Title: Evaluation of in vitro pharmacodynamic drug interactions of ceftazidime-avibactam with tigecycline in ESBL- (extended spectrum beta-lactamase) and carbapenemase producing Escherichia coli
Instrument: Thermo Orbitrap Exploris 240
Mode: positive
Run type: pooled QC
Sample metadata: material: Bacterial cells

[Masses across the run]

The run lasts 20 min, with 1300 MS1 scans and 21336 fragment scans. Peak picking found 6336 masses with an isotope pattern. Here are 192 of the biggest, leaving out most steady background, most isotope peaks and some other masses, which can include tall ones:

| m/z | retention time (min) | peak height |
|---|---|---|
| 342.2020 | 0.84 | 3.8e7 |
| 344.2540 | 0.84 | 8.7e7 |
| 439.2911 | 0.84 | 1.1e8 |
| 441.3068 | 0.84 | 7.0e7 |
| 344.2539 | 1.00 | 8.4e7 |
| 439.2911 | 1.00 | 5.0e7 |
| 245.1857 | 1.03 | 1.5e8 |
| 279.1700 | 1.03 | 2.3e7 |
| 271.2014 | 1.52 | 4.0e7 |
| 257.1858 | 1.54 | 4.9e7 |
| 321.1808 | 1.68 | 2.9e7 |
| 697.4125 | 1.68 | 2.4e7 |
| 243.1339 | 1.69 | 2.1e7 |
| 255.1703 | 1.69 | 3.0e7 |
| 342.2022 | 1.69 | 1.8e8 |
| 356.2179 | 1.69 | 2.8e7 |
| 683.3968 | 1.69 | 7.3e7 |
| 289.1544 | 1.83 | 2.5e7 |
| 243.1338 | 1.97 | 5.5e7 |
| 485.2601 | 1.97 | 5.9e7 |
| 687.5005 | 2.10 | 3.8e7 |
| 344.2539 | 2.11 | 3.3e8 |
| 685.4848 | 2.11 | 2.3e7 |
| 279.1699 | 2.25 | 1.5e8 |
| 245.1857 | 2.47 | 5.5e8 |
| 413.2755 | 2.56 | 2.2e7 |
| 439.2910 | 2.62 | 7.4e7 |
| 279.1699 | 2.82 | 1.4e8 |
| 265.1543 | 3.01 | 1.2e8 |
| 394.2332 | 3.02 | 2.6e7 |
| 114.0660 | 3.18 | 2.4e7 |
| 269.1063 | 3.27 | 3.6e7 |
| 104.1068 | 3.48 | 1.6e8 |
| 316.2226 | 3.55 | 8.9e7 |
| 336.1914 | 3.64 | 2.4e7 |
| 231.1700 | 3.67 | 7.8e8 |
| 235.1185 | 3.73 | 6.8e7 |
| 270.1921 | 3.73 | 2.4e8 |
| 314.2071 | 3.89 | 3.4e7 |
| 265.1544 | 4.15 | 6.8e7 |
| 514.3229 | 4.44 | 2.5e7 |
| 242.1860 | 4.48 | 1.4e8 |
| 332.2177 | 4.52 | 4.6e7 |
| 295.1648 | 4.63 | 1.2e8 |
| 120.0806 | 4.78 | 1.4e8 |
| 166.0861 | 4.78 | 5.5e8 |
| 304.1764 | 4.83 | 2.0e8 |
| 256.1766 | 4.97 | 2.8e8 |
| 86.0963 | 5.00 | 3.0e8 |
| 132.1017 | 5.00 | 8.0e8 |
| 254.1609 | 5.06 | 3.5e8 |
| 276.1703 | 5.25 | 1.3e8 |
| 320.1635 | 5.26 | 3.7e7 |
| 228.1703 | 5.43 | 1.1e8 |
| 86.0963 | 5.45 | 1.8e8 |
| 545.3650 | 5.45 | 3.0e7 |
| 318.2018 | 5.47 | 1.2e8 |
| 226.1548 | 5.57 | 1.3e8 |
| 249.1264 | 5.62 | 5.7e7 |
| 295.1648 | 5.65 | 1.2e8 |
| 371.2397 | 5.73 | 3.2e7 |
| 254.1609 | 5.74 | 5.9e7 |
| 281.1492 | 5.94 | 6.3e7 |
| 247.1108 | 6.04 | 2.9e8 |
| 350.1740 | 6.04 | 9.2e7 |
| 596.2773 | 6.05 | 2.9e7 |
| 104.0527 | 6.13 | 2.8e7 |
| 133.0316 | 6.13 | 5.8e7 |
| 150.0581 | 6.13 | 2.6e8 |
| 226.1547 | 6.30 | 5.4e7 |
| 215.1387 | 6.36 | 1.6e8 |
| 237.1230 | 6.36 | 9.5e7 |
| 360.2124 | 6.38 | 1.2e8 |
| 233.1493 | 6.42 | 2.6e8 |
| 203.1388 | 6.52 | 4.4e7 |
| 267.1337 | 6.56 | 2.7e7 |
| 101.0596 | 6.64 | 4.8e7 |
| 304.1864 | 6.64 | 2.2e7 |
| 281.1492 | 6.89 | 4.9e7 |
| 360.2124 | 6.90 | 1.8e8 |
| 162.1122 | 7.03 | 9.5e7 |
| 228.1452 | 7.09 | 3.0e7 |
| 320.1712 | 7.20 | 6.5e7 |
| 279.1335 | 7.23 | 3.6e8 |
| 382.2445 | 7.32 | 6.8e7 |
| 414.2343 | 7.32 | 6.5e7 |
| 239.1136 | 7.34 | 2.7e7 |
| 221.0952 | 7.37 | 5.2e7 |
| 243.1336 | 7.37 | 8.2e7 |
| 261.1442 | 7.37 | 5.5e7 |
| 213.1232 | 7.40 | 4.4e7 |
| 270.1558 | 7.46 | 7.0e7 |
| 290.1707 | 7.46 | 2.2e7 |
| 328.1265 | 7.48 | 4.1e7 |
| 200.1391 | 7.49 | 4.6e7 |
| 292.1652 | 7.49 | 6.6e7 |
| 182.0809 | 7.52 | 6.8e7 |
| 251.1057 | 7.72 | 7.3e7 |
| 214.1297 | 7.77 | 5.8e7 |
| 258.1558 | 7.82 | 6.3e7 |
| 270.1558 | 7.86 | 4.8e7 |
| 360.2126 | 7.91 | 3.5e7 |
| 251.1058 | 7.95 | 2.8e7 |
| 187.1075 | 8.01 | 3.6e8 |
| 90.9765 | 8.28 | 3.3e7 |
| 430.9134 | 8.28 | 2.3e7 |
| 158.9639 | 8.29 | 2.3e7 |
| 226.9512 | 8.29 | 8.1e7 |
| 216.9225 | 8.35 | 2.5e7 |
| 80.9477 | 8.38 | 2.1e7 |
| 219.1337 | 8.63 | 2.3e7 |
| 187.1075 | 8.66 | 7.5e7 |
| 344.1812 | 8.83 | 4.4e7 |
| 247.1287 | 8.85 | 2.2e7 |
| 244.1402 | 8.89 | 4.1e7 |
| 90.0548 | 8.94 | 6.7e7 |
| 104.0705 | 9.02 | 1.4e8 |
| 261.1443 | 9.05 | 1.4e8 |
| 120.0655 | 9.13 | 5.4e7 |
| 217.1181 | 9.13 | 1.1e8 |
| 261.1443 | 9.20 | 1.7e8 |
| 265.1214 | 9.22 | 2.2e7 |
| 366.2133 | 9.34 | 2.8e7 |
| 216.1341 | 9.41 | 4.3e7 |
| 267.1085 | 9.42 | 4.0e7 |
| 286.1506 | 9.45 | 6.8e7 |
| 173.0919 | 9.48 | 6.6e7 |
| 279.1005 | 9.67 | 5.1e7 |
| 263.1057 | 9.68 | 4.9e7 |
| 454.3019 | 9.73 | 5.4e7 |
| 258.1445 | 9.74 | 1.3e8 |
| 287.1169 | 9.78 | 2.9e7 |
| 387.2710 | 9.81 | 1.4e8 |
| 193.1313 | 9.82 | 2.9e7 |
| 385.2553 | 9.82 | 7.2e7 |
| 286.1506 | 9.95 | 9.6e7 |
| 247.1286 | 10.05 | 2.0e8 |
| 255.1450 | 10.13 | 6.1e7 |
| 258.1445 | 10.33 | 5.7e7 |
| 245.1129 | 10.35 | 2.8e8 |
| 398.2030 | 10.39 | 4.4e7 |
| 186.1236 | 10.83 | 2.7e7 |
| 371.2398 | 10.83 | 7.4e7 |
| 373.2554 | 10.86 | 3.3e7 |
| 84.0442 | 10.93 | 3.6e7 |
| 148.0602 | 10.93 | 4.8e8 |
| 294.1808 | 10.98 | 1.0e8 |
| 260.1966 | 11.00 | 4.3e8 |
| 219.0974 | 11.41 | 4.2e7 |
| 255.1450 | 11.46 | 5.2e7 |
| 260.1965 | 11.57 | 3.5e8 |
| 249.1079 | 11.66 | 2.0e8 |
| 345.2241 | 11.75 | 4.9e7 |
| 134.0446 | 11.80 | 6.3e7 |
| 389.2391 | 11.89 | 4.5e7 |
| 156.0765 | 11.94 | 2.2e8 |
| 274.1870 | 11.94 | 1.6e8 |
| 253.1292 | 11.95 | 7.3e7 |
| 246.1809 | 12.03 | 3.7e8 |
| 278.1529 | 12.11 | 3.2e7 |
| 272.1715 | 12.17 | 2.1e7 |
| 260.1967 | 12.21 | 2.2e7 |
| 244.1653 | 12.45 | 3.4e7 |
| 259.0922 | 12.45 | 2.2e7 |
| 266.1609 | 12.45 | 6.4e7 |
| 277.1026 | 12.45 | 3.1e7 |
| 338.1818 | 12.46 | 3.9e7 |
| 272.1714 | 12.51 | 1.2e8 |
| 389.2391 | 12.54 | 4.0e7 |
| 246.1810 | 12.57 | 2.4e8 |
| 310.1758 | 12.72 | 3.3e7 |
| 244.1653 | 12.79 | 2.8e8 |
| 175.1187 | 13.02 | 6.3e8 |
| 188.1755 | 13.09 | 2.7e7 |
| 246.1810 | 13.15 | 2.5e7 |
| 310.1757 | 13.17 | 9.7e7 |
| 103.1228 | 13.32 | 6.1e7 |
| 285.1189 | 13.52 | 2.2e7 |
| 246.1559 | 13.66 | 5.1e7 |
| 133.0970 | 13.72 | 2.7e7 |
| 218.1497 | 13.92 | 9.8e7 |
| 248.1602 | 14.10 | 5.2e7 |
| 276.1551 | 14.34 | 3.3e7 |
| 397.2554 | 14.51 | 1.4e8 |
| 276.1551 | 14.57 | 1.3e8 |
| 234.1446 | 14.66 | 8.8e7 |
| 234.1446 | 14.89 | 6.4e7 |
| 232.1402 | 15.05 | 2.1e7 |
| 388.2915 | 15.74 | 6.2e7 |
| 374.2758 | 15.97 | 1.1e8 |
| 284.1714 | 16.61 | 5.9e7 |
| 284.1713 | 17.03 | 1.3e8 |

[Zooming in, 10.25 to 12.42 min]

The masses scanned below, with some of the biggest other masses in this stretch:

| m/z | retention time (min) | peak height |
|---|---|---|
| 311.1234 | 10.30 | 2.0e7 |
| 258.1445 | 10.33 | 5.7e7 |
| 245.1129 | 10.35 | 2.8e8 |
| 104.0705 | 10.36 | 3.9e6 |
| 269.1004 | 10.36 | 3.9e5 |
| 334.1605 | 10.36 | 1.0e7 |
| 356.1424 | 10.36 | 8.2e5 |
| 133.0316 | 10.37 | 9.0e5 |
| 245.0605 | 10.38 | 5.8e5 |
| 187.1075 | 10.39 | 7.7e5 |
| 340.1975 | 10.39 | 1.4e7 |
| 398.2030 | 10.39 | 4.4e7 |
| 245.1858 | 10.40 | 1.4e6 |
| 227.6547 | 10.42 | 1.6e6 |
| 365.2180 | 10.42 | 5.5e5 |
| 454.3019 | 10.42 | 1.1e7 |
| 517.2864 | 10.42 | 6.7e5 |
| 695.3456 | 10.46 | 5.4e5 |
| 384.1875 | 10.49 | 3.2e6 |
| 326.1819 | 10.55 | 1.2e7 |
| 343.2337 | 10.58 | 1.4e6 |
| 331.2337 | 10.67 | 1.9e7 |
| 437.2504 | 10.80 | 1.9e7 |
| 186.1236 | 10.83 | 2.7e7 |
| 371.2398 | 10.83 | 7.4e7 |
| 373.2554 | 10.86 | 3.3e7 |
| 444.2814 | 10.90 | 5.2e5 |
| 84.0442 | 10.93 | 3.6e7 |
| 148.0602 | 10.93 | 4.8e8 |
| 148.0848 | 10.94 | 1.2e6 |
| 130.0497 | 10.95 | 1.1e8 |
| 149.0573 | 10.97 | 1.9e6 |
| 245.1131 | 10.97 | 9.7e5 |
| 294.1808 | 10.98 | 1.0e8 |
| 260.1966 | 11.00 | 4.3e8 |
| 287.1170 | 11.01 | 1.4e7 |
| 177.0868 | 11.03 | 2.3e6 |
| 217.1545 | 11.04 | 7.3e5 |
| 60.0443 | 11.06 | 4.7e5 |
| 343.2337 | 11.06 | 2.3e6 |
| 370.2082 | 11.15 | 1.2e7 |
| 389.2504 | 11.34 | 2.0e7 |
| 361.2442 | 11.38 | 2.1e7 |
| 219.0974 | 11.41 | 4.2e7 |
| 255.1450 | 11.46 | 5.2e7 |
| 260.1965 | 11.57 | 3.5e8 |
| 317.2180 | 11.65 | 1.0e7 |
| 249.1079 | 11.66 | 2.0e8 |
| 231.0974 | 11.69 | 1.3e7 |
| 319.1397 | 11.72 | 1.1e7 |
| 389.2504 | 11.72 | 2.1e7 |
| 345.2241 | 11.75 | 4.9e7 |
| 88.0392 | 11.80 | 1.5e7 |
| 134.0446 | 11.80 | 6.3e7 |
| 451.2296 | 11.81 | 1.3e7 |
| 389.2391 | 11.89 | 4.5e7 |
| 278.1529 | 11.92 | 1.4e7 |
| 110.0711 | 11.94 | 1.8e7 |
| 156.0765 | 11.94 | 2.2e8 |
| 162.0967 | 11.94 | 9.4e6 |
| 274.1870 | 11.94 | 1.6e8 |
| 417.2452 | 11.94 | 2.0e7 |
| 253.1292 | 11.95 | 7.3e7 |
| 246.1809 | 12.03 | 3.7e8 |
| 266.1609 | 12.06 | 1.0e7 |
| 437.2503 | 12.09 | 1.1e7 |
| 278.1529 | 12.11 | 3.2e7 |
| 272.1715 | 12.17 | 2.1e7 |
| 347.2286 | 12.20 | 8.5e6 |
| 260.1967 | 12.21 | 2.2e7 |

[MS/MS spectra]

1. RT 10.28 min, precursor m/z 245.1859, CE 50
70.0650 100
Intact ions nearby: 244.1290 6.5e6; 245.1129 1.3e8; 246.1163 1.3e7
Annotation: C12H25N2O3+; most likely C12H24N2O3 as [M+H]+. No structure assigned. (p = 0.88) Likely class: Carboxylic acids and derivatives. A better scan would help confirm this. The spectrum may be mixed.
Fragment ions: 70.0650: C4H8N+

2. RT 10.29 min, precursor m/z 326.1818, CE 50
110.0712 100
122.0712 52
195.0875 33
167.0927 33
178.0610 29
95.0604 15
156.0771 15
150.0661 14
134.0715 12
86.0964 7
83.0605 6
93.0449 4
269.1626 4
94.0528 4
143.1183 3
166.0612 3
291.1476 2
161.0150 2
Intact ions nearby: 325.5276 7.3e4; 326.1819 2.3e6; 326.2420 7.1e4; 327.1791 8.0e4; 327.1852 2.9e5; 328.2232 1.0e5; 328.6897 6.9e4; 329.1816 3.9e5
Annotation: C14H24N5O4+; most likely C14H23N5O4 as [M+H]+. No structure assigned. (p = 0.99). Likely class: Polypeptides.
Candidates for C14H23N5O4 [M+H]+, with the chance of each: 0.11 CC(C)CC(NC(=O)C(Cc1cnc[nH]1)NC(=O)CN)C(=O)O; 0.07 CCC(C)C(NC(=O)C(Cc1cnc[nH]1)NC(=O)CN)C(=O)O; 0.82 something else
Fragment ions: 83.0605: C4H7N2+; 86.0964: C5H12N+; 93.0449: C5H5N2+; 95.0604: C5H7N2+; 110.0712: C5H8N3+; 122.0712: C6H8N3+; 134.0715: C7H8N3+; 150.0661: C7H8N3O+; 156.0771: C6H10N3O2+; 167.0927: C7H11N4O+; 178.0610: C8H8N3O2+; 195.0875: C8H11N4O2+

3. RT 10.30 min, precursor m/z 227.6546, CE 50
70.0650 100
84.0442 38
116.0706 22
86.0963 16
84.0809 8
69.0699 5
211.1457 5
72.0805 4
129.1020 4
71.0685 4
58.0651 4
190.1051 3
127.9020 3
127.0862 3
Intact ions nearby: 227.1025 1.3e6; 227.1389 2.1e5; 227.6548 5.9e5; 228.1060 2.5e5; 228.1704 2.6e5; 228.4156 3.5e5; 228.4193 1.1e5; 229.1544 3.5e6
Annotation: Unassigned.

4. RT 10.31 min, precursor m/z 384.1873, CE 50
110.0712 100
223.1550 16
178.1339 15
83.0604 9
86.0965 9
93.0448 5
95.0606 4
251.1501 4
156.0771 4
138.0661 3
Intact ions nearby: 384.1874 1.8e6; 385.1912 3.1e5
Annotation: [M+H]+ of C16H25N5O6; a weak lead is CC(C)CC(NC(=O)C(N)Cc1cnc[nH]1)C(=O)NC(CC(=O)O)C(=O)O or something close to it. (p = 0.52). Likely class: Polypeptides.
Candidates for C16H25N5O6 [M+H]+, with the chance of each: 0.11 CC(C)CC(NC(=O)C(N)Cc1cnc[nH]1)C(=O)NC(CC(=O)O)C(=O)O; 0.06 CCC(C)C(NC(=O)C(N)Cc1cnc[nH]1)C(=O)NC(CC(=O)O)C(=O)O; 0.83 something else
Fragment ions: 83.0604: C4H7N2+; 86.0965: C5H12N+; 93.0448: C5H5N2+; 95.0606: C5H7N2+; 110.0712: C5H8N3+; 178.1339: C10H16N3+; 223.1550: C11H19N4O+; 251.1501: C12H19N4O2+

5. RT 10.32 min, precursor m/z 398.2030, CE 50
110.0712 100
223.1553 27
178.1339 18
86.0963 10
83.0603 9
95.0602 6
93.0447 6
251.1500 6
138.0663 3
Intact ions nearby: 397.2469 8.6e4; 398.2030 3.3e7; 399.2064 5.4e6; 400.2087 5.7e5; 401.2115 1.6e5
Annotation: [M+H]+ of C17H27N5O6; a weak lead is CCC(C)C(NC(=O)C(N)Cc1cnc[nH]1)C(=O)NC(CCC(=O)O)C(=O)O or something close to it. (p = 0.52). Likely class: Polypeptides.
Candidates for C17H27N5O6 [M+H]+, with the chance of each: 0.40 CCC(C)C(NC(=O)C(N)Cc1cnc[nH]1)C(=O)NC(CCC(=O)O)C(=O)O; 0.08 CC(C)CC(NC(=O)C(N)Cc1cnc[nH]1)C(=O)NC(CCC(=O)O)C(=O)O; 0.52 something else
Fragment ions: 83.0603: C4H7N2+; 86.0963: C5H12N+; 93.0447: C5H5N2+; 95.0602: C5H7N2+; 110.0712: C5H8N3+; 178.1339: C10H16N3+; 223.1553: C11H19N4O+; 251.1500: C12H19N4O2+

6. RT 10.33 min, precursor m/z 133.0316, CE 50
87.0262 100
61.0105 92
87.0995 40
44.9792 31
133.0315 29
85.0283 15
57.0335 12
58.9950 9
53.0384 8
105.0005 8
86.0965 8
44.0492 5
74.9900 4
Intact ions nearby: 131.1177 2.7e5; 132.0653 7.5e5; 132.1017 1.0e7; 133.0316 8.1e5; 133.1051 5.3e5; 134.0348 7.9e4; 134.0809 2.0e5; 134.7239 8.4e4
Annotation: C5H9O2S+; most likely C5H8O2S as [M+H]+. No structure assigned. (p = 0.73).
Candidates for C5H8O2S [M+H]+, with the chance of each: 0.19 3-methylsulfanyloxolan-2-one, CSC1CCOC1=O; 0.81 something else
Fragment ions: 44.9792: CHS+ (loss of C4H8O2); 53.0384: C4H5+ (loss of CH4O2S); 57.0335: C3H5O+ (loss of C2H4OS); 58.9950: C2H3S+ (loss of C3H6O2); 61.0105: C2H5S+ (loss of C3H4O2); 74.9900: C2H3OS+ (loss of C3H6O); 85.0283: C4H5O2+ (loss of CH4S); 87.0262: C4H7S+ (loss of CH2O2); 105.0005: C3H5O2S+ (loss of C2H4); 133.0315: precursor

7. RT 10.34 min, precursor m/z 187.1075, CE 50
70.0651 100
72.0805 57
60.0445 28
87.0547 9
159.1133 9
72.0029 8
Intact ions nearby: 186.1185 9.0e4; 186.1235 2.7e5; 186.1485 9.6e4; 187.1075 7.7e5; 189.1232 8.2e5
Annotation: [M+H]+ of C8H14N2O3; a weak lead is Alanyl-proline, CC(N)C(=O)N1CCCC1C(=O)O or something close to it. (p = 0.60). Likely class: Carboxylic acids and derivatives.
Fragment ions: 60.0445: C2H6NO+; 70.0651: C4H8N+; 72.0805: C4H10N+; 87.0547: C3H7N2O+; 159.1133: C7H15N2O2+ (loss of CO)

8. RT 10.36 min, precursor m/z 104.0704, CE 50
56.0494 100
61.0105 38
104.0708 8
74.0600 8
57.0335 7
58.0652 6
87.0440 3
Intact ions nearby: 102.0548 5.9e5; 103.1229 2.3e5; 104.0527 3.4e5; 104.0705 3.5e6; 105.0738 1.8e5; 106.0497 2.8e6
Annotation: C4H10NO2+; most likely C4H9NO2 as [M+H]+. No structure assigned. (p = 0.86).
Candidates for C4H9NO2 [M+H]+, with the chance of each: 0.11 (3-aminooxetan-3-yl)methanol, NC1(CO)COC1; 0.89 something else
Fragment ions: 56.0494: C3H6N+ (loss of CH4O2); 57.0335: C3H5O+ (loss of CH5NO); 58.0652: C3H8N+ (loss of CH2O2); 74.0600: C3H8NO+ (loss of CH2O); 104.0708: precursor

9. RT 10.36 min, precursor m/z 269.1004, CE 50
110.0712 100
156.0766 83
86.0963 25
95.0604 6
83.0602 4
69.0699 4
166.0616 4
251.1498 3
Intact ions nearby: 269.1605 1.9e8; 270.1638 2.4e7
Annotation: By mass alone: 156.0766 C6H10N3O2+, 110.0712 C5H8N3+, 95.0604 C5H7N2+, 86.0963 C5H12N+. Commonly read as 110.0712 (histidine immonium), 86.0963 (leucine or isoleucine immonium), though other structures fit. The spectrum may be mixed.

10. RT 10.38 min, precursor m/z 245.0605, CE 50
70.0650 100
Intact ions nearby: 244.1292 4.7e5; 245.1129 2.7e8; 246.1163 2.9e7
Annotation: Tentative composition C11H15Cl2N2+. A better scan would help confirm this. (p = 0.70) The spectrum may be mixed.
Fragment ions: 70.0650: C4H8N+

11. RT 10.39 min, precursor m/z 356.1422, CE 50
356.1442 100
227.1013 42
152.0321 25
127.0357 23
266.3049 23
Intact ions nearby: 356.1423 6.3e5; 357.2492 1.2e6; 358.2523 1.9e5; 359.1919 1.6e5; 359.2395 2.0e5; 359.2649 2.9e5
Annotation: Ion formula C13H23N3NaO7+; adduct and structure open. A better scan would help confirm this.

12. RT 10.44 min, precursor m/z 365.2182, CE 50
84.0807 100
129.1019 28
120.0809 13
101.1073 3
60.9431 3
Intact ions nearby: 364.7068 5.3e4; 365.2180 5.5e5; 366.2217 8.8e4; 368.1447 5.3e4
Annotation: [M+H]+ of C18H28N4O4; a weak lead is Lys-Phe-Ala, CC(NC(=O)C(Cc1ccccc1)NC(=O)C(N)CCCCN)C(=O)O or something close to it. (p = 0.52).
Candidates for C18H28N4O4 [M+H]+, with the chance of each: 0.21 Lys-Phe-Ala, CC(NC(=O)C(Cc1ccccc1)NC(=O)C(N)CCCCN)C(=O)O; 0.79 something else
Fragment ions: 84.0807: C5H10N+; 120.0809: C8H10N+; 129.1019: C6H13N2O+

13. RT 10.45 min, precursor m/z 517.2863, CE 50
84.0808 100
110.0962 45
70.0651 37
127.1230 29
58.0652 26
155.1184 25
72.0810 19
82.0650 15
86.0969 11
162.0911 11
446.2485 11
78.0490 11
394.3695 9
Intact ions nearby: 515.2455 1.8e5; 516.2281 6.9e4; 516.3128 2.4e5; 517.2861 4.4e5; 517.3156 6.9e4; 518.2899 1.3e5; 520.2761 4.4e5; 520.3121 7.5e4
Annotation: By mass alone: 127.1230 C7H15N2+, 110.0962 C7H12N+, 84.0808 C5H10N+, 82.0650 C5H8N+, 72.0810 C4H10N+, 70.0651 C4H8N+, 58.0652 C3H8N+. Commonly read as 84.0808 (lysine or pipecolate immonium), 70.0651 (proline immonium), though other structures fit. Formula candidates: C23H41N4O9+ 0.18.

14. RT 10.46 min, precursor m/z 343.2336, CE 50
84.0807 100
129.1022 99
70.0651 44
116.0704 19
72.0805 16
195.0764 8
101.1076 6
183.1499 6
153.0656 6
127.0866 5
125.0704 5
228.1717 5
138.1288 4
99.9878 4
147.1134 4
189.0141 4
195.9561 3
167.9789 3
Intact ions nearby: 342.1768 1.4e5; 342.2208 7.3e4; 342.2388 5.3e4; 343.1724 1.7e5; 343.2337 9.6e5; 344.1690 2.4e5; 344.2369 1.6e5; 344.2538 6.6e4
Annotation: [M+H]+ of C16H30N4O4; a weak lead is Lys-Val-Pro, CC(C)C(NC(=O)C(N)CCCCN)C(=O)N1CCCC1C(=O)O or something close to it. (p = 0.50). Likely class: Carboxylic acids and derivatives.
Candidates for C16H30N4O4 [M+H]+, with the chance of each: 0.38 Lys-Val-Pro, CC(C)C(NC(=O)C(N)CCCCN)C(=O)N1CCCC1C(=O)O; 0.03 Val-Lys-Pro, CC(C)C(N)C(=O)NC(CCCCN)C(=O)N1CCCC1C(=O)O; 0.59 something else
Fragment ions: 70.0651: C4H8N+; 72.0805: C4H10N+; 84.0807: C5H10N+; 101.1076: C5H13N2+; 116.0704: C5H10NO2+; 125.0704: C6H9N2O+; 127.0866: C6H11N2O+; 129.1022: C6H13N2O+; 147.1134: C6H15N2O2+; 153.0656: C7H9N2O2+; 183.1499: C10H19N2O+

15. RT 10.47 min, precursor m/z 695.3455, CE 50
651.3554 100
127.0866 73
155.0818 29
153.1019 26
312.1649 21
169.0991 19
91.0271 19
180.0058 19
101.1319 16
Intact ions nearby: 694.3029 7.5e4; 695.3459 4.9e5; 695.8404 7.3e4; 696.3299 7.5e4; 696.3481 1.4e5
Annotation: Neutral losses: CO2 to 651.3554. By mass alone: 155.0818 C7H11N2O2+, 153.1019 C8H13N2O+, 127.0866 C6H11N2O+.

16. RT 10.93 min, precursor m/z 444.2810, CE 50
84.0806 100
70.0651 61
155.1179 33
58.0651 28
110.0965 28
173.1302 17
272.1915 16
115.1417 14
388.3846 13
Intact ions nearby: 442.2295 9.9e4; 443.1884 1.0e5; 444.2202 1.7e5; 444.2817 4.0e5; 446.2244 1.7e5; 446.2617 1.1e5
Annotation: By mass alone: 155.1179 C8H15N2O+, 110.0965 C7H12N+, 84.0806 C5H10N+, 70.0651 C4H8N+, 58.0651 C3H8N+. Commonly read as 84.0806 (lysine or pipecolate immonium), 70.0651 (proline immonium), though other structures fit. Formula candidates: C20H38N5O6+ 0.18.

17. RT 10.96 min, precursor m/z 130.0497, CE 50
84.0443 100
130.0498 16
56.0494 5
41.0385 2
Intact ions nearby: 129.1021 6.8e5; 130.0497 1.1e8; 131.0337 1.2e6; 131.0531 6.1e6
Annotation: C5H8NO3+; most likely C5H7NO3 as [M+H]+. No structure assigned. (p = 0.76).
Candidates for C5H7NO3 [M+H]+, with the chance of each: 0.17 Pyroglutamic acid, O=C1CCC(C(=O)O)N1; 0.04 5-hydroxy-2,3-dihydro-1H-pyrrole-2-carboxylic acid, O=C(O)C1CC=C(O)N1; 0.79 something else
Fragment ions: 56.0494: C3H6N+ (loss of C2H2O3); 84.0443: C4H6NO+ (loss of CH2O2); 130.0498: precursor

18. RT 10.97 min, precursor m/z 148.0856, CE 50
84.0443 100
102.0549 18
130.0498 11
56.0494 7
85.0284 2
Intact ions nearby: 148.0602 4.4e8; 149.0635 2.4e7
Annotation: By mass alone: 102.0549 C4H8NO2+, 56.0494 C3H6N+. The spectrum may be mixed.

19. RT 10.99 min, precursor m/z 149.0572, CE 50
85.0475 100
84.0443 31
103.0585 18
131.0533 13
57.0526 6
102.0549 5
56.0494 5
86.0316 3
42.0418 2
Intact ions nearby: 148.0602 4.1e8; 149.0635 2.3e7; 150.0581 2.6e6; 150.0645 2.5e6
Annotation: By mass alone: 102.0549 C4H8NO2+, 84.0443 C4H6NO+. Commonly read as 84.0443 (glutamate or glutamine fragment), though other structures fit. The spectrum may be mixed.

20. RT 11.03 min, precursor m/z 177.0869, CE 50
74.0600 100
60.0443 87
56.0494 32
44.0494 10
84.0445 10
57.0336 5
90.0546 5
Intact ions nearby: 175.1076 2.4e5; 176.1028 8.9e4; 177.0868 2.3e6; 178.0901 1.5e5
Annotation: [M+H]+ of C6H12N2O4; a weak lead is H-ser-ala-oh, CC(NC(=O)C(N)CO)C(=O)O or something close to it. (p = 0.58). Likely class: Carboxylic acids and derivatives.
Fragment ions: 44.0494: C2H6N+; 56.0494: C3H6N+; 57.0336: C3H5O+; 60.0443: C2H6NO+; 74.0600: C3H8NO+; 84.0445: C4H6NO+ (loss of C2H7NO3); 90.0546: C3H8NO2+ (loss of C3H5NO2)

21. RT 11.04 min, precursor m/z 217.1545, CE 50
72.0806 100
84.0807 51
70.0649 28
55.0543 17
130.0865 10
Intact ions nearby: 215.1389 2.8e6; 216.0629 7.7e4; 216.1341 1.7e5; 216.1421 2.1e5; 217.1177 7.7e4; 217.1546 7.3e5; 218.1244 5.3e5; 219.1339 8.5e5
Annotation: C10H21N2O3+; most likely C10H20N2O3 as [M+H]+. No structure assigned. (p = 0.87).
Candidates for C10H20N2O3 [M+H]+, with the chance of each: 0.13 Valylvaline, CC(C)C(N)C(=O)NC(C(=O)O)C(C)C; 0.87 something else
Fragment ions: 55.0543: C4H7+; 70.0649: C4H8N+; 72.0806: C4H10N+; 84.0807: C5H10N+; 130.0865: C6H12NO2+ (loss of C4H9NO)

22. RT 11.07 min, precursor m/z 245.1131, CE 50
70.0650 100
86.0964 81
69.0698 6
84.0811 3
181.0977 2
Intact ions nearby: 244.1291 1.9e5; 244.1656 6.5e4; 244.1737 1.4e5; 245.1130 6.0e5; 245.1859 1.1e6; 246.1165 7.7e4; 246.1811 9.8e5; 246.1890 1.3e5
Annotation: Tentative composition C10H17N2O5+. (p = 0.63) Likely class: Carboxylic acids and derivatives. The spectrum may be mixed.
Candidates for C10H16N2O5 [M+H]+, with the chance of each: 0.13 Prolylglutamic acid, O=C(O)CCC(NC(=O)C1CCCN1)C(=O)O; 0.03 Glu-Pro, NC(CCC(=O)O)C(=O)N1CCCC1C(=O)O; 0.84 something else
Fragment ions: 69.0698: C5H9+; 70.0650: C4H8N+; 86.0964: C5H12N+

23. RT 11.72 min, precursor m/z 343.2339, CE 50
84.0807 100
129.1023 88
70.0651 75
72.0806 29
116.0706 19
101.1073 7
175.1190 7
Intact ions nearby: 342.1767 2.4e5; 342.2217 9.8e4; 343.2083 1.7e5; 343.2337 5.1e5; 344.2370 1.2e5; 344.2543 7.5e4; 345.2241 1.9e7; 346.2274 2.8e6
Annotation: [M+H]+ of C16H30N4O4; a weak lead is Lys-Val-Pro, CC(C)C(NC(=O)C(N)CCCCN)C(=O)N1CCCC1C(=O)O or something close to it. (p = 0.50). Likely class: Carboxylic acids and derivatives.
Candidates for C16H30N4O4 [M+H]+, with the chance of each: 0.38 Lys-Val-Pro, CC(C)C(NC(=O)C(N)CCCCN)C(=O)N1CCCC1C(=O)O; 0.03 Val-Lys-Pro, CC(C)C(N)C(=O)NC(CCCCN)C(=O)N1CCCC1C(=O)O; 0.59 something else
Fragment ions: 70.0651: C4H8N+; 72.0806: C4H10N+; 84.0807: C5H10N+; 101.1073: C5H13N2+; 116.0706: C5H10NO2+; 129.1023: C6H13N2O+; 175.1190: C6H15N4O2+

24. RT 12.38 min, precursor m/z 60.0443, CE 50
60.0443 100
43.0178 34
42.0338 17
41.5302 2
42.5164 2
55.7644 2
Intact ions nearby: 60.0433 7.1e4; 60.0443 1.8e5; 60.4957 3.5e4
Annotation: [M+H]+ of C2H5NO; a weak lead is Acetamide, CC(N)=O or something close to it. (p = 0.52). Likely class: Carboximidic acids and derivatives.
Candidates for C2H5NO [M+H]+, with the chance of each: 0.48 Acetamide, CC(N)=O; 0.52 something else
Fragment ions: 42.0338: C2H4N+ (loss of H2O); 43.0178: C2H3O+ (loss of NH3); 60.0443: precursor

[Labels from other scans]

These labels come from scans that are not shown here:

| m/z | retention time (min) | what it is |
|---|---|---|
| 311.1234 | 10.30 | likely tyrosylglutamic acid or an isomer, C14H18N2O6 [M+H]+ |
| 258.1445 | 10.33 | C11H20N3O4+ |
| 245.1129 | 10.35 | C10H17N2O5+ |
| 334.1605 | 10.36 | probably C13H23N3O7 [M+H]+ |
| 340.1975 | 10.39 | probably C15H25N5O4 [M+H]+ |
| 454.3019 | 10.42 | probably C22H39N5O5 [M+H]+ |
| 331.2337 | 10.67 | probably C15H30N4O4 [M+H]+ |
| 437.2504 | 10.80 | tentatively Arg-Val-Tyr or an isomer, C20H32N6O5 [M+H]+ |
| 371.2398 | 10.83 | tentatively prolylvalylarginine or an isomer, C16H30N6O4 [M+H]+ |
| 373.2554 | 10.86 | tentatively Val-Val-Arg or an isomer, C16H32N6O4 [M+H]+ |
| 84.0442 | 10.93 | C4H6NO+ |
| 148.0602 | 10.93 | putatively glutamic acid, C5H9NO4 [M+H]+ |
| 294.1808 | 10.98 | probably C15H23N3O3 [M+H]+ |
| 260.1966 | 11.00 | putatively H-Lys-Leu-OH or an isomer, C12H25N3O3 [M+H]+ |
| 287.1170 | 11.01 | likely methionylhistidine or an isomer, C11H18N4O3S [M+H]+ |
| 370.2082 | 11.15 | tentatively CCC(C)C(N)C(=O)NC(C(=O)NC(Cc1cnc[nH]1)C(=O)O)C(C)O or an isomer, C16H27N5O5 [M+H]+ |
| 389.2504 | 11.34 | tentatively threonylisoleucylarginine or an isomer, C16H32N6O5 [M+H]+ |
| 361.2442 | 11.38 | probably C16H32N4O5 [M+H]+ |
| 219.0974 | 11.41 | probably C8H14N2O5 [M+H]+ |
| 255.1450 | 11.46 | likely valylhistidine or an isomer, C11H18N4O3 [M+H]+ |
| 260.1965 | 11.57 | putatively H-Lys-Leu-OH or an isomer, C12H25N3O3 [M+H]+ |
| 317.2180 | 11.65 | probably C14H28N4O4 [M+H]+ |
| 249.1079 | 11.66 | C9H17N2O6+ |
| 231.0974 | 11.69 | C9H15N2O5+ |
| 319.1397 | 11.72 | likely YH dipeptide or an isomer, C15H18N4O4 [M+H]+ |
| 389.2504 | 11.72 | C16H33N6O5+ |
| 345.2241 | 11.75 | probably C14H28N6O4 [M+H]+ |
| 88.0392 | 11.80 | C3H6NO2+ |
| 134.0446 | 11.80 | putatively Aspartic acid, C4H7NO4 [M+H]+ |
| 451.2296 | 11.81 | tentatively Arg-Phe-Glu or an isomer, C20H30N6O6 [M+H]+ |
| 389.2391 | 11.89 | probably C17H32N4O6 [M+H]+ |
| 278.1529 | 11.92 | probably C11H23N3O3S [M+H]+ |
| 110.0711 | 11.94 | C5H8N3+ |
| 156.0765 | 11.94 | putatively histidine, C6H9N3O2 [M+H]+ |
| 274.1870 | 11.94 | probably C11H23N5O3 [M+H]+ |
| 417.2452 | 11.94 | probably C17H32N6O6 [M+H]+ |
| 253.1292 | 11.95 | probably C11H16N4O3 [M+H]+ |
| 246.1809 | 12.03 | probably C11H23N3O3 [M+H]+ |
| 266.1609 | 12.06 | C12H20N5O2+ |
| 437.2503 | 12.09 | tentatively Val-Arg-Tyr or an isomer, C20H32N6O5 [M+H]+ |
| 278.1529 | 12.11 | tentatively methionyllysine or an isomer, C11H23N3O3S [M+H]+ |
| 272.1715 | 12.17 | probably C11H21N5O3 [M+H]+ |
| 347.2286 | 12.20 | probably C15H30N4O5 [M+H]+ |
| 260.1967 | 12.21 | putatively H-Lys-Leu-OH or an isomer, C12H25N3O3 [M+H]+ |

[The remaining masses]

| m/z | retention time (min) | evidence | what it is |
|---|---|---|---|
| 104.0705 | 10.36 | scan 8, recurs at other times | probably C4H9NO2 [M+H]+ (perhaps background, or a peak's tail) |
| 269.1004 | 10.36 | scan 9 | unlabelled |
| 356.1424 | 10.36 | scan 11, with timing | probably [M+Na]+ of the molecule that gives 334.1605 (C13H23N3O7) |
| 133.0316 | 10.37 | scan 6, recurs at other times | probably C5H8O2S [M+H]+ (perhaps background, or a peak's tail) |
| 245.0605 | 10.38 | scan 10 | tentatively C11H15Cl2N2+ (the spectrum may be mixed) |
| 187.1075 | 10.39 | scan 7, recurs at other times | tentatively Alanyl-proline or an isomer, C8H14N2O3 [M+H]+ (perhaps background, or a peak's tail) |
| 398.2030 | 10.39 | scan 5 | tentatively CCC(C)C(NC(=O)C(N)Cc1cnc[nH]1)C(=O)NC(CCC(=O)O)C(=O)O or an isomer, C17H27N5O6 [M+H]+ |
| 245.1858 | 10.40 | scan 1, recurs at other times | probably C12H24N2O3 [M+H]+ (the spectrum may be mixed) (perhaps background, or a peak's tail) |
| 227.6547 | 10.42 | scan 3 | unlabelled |
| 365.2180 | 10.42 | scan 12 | tentatively Lys-Phe-Ala or an isomer, C18H28N4O4 [M+H]+ |
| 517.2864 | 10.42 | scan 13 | unlabelled |
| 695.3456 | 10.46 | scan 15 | unlabelled |
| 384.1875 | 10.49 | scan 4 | tentatively CC(C)CC(NC(=O)C(N)Cc1cnc[nH]1)C(=O)NC(CC(=O)O)C(=O)O or an isomer, C16H25N5O6 [M+H]+ |
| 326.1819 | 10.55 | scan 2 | probably C14H23N5O4 [M+H]+ |
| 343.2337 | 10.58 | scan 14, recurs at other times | tentatively Lys-Val-Pro or an isomer, C16H30N4O4 [M+H]+ (perhaps background, or a peak's tail) |
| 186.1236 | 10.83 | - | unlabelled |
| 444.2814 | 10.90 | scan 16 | unlabelled |
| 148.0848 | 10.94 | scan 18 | unlabelled |
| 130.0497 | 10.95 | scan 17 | probably C5H7NO3 [M+H]+ |
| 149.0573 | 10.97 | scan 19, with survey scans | probably an isotope peak of 148.0602 |
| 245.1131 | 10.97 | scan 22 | tentatively C10H17N2O5+ (the spectrum may be mixed) |
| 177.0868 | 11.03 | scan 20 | tentatively H-ser-ala-oh or an isomer, C6H12N2O4 [M+H]+ |
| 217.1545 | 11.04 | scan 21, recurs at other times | probably C10H20N2O3 [M+H]+ (perhaps background, or a peak's tail) |
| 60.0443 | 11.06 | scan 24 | tentatively Acetamide or an isomer, C2H5NO [M+H]+ |
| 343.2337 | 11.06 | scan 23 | tentatively Lys-Val-Pro or an isomer, C16H30N4O4 [M+H]+ |
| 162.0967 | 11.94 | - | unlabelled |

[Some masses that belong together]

- At 10.36 min, 2 masses probably come from one molecule, C13H23N3O7: 334.1605 [M+H]+ and 356.1424 [M+Na]+.